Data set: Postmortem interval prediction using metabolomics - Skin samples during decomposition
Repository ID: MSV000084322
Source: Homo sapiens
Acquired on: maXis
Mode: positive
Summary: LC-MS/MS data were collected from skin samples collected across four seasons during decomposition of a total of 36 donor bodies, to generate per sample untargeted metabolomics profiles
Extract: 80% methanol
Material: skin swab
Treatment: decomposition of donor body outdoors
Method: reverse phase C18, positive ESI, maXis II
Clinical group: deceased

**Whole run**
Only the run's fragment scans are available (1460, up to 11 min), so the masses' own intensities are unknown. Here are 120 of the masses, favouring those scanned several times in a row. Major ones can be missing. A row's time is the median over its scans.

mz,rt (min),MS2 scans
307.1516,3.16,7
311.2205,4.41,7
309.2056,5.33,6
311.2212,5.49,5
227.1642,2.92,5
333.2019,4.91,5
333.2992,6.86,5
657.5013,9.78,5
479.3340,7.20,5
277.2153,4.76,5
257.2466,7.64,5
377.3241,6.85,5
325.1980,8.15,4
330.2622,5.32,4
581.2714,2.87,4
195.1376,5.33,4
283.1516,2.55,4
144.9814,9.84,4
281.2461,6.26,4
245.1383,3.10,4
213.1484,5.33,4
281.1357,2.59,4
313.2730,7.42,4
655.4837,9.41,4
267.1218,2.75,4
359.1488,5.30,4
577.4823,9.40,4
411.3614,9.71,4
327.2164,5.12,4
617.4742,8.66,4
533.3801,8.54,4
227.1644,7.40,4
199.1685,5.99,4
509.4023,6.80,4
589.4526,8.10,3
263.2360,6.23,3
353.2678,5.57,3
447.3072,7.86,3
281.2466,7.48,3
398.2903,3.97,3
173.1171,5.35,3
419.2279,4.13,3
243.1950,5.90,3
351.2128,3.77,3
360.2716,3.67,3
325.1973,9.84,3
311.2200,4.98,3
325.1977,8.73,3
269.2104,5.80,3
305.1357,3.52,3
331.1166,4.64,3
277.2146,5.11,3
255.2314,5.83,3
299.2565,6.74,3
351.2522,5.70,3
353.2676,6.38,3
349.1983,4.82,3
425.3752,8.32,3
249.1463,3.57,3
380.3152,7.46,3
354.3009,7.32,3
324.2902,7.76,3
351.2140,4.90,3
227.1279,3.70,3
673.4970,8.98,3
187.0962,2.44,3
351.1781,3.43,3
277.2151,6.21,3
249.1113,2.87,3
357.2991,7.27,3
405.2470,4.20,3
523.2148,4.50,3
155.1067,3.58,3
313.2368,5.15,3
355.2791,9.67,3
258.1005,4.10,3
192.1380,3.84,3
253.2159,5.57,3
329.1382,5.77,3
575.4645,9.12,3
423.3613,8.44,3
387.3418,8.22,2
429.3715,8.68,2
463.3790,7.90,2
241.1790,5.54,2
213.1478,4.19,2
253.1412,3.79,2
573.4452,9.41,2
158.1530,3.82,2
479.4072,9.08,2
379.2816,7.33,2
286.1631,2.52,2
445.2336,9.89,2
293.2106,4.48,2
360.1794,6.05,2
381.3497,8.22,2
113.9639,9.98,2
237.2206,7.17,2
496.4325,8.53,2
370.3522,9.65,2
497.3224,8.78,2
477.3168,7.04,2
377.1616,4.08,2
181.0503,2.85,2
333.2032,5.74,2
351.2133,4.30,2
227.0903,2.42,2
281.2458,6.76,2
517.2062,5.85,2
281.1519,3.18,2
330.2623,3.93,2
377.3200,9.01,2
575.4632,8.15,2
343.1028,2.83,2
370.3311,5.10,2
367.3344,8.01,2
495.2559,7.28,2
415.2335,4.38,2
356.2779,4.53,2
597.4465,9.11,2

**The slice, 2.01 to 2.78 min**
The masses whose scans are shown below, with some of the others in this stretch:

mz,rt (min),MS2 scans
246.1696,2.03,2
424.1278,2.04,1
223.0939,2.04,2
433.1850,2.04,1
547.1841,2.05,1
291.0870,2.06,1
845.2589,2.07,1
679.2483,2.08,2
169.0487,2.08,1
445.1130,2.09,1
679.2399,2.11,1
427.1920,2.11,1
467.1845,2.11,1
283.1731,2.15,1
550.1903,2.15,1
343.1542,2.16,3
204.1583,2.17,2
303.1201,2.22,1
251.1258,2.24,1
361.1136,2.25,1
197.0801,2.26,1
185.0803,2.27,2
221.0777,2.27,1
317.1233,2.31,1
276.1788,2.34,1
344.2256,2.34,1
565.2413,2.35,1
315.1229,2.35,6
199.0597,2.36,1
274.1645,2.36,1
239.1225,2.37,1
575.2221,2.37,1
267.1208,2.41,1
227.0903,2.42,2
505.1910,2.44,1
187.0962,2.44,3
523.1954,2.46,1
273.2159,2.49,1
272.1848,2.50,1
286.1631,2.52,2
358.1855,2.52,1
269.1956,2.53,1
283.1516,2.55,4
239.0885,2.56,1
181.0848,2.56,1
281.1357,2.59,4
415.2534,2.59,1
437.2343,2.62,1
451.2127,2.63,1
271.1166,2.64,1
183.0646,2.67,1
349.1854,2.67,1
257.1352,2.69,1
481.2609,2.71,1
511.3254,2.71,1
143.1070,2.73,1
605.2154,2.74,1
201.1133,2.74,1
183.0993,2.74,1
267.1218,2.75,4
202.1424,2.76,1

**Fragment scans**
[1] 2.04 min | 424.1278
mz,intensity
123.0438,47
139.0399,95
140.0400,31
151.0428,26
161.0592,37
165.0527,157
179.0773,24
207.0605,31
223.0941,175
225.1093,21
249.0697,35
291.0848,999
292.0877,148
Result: Tentative composition C20H23O10+. The selected precursor is its M+1 isotope peak. (p = 0.57)

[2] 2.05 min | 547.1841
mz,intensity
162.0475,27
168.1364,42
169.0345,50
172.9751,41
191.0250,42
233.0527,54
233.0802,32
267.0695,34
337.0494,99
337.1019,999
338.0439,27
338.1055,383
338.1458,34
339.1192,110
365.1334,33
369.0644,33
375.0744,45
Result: Tentative formulas, best first: C25H31N4O8S+ 0.12.

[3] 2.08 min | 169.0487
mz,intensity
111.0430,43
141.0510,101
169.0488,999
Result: Composition C8H9O4+; not identified further. A better scan would help confirm this.

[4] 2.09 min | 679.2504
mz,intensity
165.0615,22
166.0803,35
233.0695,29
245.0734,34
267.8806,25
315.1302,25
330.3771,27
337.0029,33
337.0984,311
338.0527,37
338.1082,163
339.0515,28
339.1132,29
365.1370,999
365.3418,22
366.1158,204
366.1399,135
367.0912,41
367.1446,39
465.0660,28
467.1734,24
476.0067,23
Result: Tentative composition C35H35N8O5S+. A better scan would help confirm this. (p = 0.58).
Chance of each structure for C35H34N8O5S [M+H]+:
  [C-]#[N+]C(=Cc1cc2c(s1)-c1ccc(N(C)CCOC(=O)NCc3ccc(COc4nc(N)nc5nc[nH]c45)cc3)cc1C2(C)C)C(=O)OC, p=0.21
  COC(=O)C(C#N)=Cc1cc2c(s1)-c1ccc(N(C)CCOC(=O)NCc3ccc(COc4nc(N)nc5nc[nH]c45)cc3)cc1C2(C)C, p=0.06
  other, p=0.73

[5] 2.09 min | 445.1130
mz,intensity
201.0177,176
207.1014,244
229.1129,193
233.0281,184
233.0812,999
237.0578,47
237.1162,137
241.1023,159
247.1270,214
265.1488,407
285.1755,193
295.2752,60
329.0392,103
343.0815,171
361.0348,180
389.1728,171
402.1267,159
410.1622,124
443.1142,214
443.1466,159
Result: Tentative composition C20H22NaO10+. Another ion of the same compound would help confirm this. (p = 0.72).
Annotated peaks:
  m/z 237.0578 C6H14NaO8+

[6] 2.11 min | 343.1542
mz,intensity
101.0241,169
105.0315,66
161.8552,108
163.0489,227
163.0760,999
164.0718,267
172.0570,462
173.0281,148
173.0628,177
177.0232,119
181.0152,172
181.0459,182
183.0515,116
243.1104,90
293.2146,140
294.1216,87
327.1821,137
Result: Composition C20H23O5+; not identified further. A better scan would help confirm this. Much of the strong signal is not assigned to this ion.

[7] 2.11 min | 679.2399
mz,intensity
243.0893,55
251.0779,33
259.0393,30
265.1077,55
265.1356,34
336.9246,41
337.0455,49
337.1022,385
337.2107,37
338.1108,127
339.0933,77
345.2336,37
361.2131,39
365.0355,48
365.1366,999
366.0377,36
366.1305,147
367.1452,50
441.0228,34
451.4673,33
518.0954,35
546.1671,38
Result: Tentative composition C35H35N8O5S+. (p = 0.58).
Chance of each structure for C35H34N8O5S [M+H]+:
  [C-]#[N+]C(=Cc1cc2c(s1)-c1ccc(N(C)CCOC(=O)NCc3ccc(COc4nc(N)nc5nc[nH]c45)cc3)cc1C2(C)C)C(=O)OC, p=0.19
  COC(=O)C(C#N)=Cc1cc2c(s1)-c1ccc(N(C)CCOC(=O)NCc3ccc(COc4nc(N)nc5nc[nH]c45)cc3)cc1C2(C)C, p=0.06
  other, p=0.75

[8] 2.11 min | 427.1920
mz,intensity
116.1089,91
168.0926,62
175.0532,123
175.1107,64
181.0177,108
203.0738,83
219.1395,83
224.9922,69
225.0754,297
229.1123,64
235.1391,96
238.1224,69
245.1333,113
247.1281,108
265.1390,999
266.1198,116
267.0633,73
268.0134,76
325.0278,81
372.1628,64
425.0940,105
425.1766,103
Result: Neutral losses: C6H10O5 to 265.1390, C6H12O6 to 247.1281. Small ions: 116.1089 C6H14NO+.

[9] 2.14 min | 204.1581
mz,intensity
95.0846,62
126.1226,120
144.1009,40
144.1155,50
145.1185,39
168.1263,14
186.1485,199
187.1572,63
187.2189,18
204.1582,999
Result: Tentative composition C10H22NO3+. (p = 0.68).
Chance of each structure for C10H21NO3 [M+H]+:
  2-(hydroxymethyl)-5-pentylpyrrolidine-3,4-diol, CCCCCC1NC(CO)C(O)C1O, p=0.11
  other, p=0.89
Annotated peaks:
  m/z 95.0846 C7H11+
  m/z 144.1009 C7H14NO2+ (loss of C3H8O)
  m/z 186.1485 C10H20NO2+ (loss of H2O)
  m/z 204.1582 precursor

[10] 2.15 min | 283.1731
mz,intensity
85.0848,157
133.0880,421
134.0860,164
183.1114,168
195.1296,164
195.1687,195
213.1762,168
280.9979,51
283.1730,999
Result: Composition C12H27O7+; not identified further. A better scan would help confirm this.

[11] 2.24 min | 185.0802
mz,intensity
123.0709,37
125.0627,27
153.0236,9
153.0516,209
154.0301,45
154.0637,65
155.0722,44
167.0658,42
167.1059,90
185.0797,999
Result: Composition C9H13O4+; not identified further. A better scan would help confirm this.

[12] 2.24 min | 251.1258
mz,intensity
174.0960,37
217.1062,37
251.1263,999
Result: Tentative composition C12H20NaO4+. Another ion of the same compound would help confirm this.

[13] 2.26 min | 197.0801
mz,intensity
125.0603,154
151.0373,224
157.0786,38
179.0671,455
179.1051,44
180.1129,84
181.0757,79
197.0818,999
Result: Composition C10H13O4+; not identified further. A better scan would help confirm this.

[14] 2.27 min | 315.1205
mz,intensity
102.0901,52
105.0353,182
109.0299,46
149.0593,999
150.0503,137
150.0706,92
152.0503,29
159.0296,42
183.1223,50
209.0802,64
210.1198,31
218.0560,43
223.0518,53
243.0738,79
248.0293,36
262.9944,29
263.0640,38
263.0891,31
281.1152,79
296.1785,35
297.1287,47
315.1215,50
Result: Likely Diethylene glycol dibenzoate, O=C(OCCOCCOC(=O)c1ccccc1)c1ccccc1 (C18H18O5, [M+H]+). (p = 0.79).
Chance of each structure for C18H18O5 [M+H]+:
  Diethylene glycol dibenzoate, O=C(OCCOCCOC(=O)c1ccccc1)c1ccccc1, p=0.79
  other, p=0.21
Annotated peaks:
  m/z 105.0353 C7H5O+ benzoyl
  m/z 109.0299 C6H5O2+
  m/z 149.0593 C9H9O2+
  m/z 159.0296 C6H7O5+
  m/z 209.0802 C11H13O4+
  m/z 315.1215 precursor

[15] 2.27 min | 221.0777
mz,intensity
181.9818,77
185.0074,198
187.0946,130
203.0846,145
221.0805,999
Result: Composition C10H14NaO4+; not identified further. Another ion of the same compound would help confirm this.

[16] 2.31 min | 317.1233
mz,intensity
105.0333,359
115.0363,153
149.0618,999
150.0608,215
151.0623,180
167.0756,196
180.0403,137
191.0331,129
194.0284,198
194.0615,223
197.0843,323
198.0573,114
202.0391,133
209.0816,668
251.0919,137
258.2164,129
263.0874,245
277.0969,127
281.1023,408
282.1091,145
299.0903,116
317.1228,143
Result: Composition C14H21O8+; not identified further. A better scan would help confirm this. Much of the strong signal is not assigned to this ion.

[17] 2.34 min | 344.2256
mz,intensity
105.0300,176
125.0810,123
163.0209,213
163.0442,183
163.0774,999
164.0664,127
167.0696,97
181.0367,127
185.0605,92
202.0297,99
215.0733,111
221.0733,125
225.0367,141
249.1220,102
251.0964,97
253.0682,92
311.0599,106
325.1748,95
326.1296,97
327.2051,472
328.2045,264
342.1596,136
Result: Composition C14H34NO8+; not identified further. A better scan would help confirm this. Much of the strong signal is not assigned to this ion.

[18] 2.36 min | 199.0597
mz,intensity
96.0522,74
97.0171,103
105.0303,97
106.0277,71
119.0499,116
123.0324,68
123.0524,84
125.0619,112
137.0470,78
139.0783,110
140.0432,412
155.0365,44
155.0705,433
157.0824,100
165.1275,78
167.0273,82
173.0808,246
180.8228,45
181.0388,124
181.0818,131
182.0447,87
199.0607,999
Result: Ion C9H11O5+, likely [M+H]+ of C9H10O5; structure open.

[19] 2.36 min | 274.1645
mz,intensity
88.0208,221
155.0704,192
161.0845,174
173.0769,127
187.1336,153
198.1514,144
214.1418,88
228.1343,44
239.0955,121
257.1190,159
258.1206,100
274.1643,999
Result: Tentative composition C13H24NO5+. A better scan would help confirm this.

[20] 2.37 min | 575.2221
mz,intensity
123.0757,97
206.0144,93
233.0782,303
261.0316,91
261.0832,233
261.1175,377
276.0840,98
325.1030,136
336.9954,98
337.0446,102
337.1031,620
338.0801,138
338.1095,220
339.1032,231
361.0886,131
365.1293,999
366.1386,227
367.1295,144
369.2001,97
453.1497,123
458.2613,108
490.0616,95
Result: Tentative composition C31H36NaO9+. A better scan would help confirm this. Much of the strong signal is not assigned to this ion.

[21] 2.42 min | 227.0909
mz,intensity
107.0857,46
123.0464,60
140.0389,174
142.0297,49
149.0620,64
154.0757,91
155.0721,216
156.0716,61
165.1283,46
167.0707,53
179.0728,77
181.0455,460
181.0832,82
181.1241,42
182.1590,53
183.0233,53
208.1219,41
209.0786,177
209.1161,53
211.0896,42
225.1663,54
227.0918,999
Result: Composition C11H15O5+; not identified further. A better scan would help confirm this.

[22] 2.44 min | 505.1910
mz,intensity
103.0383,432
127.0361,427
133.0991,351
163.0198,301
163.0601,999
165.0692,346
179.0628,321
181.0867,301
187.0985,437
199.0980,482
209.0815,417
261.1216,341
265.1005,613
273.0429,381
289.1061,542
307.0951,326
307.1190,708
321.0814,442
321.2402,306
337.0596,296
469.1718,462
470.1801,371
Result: Tentative composition C22H33O13+. (p = 0.85).
Annotated peaks:
  m/z 103.0383 C4H7O3+
  m/z 163.0601 C6H11O5+
  m/z 165.0692 C13H9+
  m/z 181.0867 C10H13O3+
  m/z 187.0985 C9H15O4+
  m/z 199.0980 C10H15O4+
  m/z 209.0815 C11H13O4+
  m/z 265.1005 C21H13+
  m/z 273.0429 C7H13O11+
  m/z 307.1190 C16H19O6+
  m/z 321.0814 C12H17O10+
  m/z 469.1718 C22H29O11+ (loss of 2 H2O)

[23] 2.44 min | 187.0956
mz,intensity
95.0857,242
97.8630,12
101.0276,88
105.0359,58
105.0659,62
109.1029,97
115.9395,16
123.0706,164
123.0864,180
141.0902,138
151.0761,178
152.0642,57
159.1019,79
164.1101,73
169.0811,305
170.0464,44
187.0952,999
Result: Ion C9H15O4+, likely [M+H]+ of C9H14O4; structure open.

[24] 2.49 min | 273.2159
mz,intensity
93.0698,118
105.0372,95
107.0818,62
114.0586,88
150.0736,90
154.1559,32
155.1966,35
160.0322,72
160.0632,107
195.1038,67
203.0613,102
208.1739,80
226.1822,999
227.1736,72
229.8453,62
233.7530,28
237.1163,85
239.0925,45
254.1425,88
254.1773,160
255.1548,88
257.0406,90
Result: Tentative formulas, best first: C14H29N2O3+ 0.12.

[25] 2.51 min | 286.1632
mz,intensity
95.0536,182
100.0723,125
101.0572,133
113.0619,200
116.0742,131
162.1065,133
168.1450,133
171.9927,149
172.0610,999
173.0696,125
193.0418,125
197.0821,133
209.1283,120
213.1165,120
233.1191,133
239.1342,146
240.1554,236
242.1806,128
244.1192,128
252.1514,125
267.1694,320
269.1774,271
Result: Composition C14H24NO5+; not identified further. A better scan would help confirm this.

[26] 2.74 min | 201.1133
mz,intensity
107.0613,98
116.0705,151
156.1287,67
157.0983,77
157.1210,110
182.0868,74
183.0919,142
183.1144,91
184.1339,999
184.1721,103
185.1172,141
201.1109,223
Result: Tentative composition C10H17O4+. A better scan would help confirm this. Much of the strong signal is not assigned to this ion.

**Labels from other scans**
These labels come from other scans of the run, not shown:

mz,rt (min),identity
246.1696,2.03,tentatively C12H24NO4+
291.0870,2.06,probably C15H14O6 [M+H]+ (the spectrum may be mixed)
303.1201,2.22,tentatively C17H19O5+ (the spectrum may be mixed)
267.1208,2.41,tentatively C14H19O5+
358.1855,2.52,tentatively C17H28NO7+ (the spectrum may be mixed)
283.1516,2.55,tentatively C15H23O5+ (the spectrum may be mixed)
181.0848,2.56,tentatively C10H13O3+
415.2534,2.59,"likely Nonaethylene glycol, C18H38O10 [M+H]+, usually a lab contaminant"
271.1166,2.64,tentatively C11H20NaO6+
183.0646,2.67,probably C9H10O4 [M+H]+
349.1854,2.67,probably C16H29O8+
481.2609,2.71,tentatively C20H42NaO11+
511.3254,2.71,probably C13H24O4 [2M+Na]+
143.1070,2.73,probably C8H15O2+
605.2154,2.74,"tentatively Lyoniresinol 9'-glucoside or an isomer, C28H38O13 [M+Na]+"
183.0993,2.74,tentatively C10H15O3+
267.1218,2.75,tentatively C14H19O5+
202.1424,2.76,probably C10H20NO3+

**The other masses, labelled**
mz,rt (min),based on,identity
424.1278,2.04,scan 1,perhaps an isotope peak of C20H23O10+
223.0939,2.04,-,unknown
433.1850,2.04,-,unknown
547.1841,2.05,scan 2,unknown
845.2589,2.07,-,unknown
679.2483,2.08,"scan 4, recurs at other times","tentatively C35H35N8O5S+ (perhaps background, or a peak's tail)"
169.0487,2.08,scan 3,probably C8H9O4+
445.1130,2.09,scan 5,tentatively C20H22NaO10+
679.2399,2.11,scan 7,tentatively C35H35N8O5S+
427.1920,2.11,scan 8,unknown
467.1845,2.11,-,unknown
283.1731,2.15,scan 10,probably C12H27O7+
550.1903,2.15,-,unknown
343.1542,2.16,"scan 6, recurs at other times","probably C20H23O5+ (the spectrum may be mixed) (perhaps background, or a peak's tail)"
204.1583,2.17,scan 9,tentatively C10H22NO3+
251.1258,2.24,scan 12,tentatively C12H20NaO4+
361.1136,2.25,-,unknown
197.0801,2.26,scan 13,probably C10H13O4+
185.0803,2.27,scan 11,probably C9H13O4+
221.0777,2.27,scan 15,probably C10H14NaO4+
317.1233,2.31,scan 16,probably C14H21O8+ (the spectrum may be mixed)
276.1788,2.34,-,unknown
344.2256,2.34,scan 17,probably C14H34NO8+ (the spectrum may be mixed)
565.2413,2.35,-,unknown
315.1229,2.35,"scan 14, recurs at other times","likely Diethylene glycol dibenzoate, C18H18O5 [M+H]+, usually a lab contaminant (perhaps background, or a peak's tail)"
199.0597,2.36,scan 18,probably C9H10O5 [M+H]+
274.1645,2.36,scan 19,tentatively C13H24NO5+
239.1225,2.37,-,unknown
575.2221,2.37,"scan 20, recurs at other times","tentatively C31H36NaO9+ (the spectrum may be mixed) (perhaps background, or a peak's tail)"
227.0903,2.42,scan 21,probably C11H15O5+
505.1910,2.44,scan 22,tentatively C22H33O13+
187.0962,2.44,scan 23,probably C9H14O4 [M+H]+
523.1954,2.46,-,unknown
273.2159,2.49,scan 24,unknown
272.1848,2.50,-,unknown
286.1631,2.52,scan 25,probably C14H24NO5+
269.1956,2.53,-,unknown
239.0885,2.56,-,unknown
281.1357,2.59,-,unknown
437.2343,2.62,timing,"probably [M+Na]+ of the molecule that gives 415.2534 (likely Nonaethylene glycol), usually a lab contaminant"
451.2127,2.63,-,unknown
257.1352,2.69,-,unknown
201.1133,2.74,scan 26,tentatively C10H17O4+ (the spectrum may be mixed)

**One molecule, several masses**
- At 2.59 min, 2 masses probably come from one molecule, likely Nonaethylene glycol (C18H38O10), usually a lab contaminant: 415.2534 [M+H]+ and 437.2343 [M+Na]+.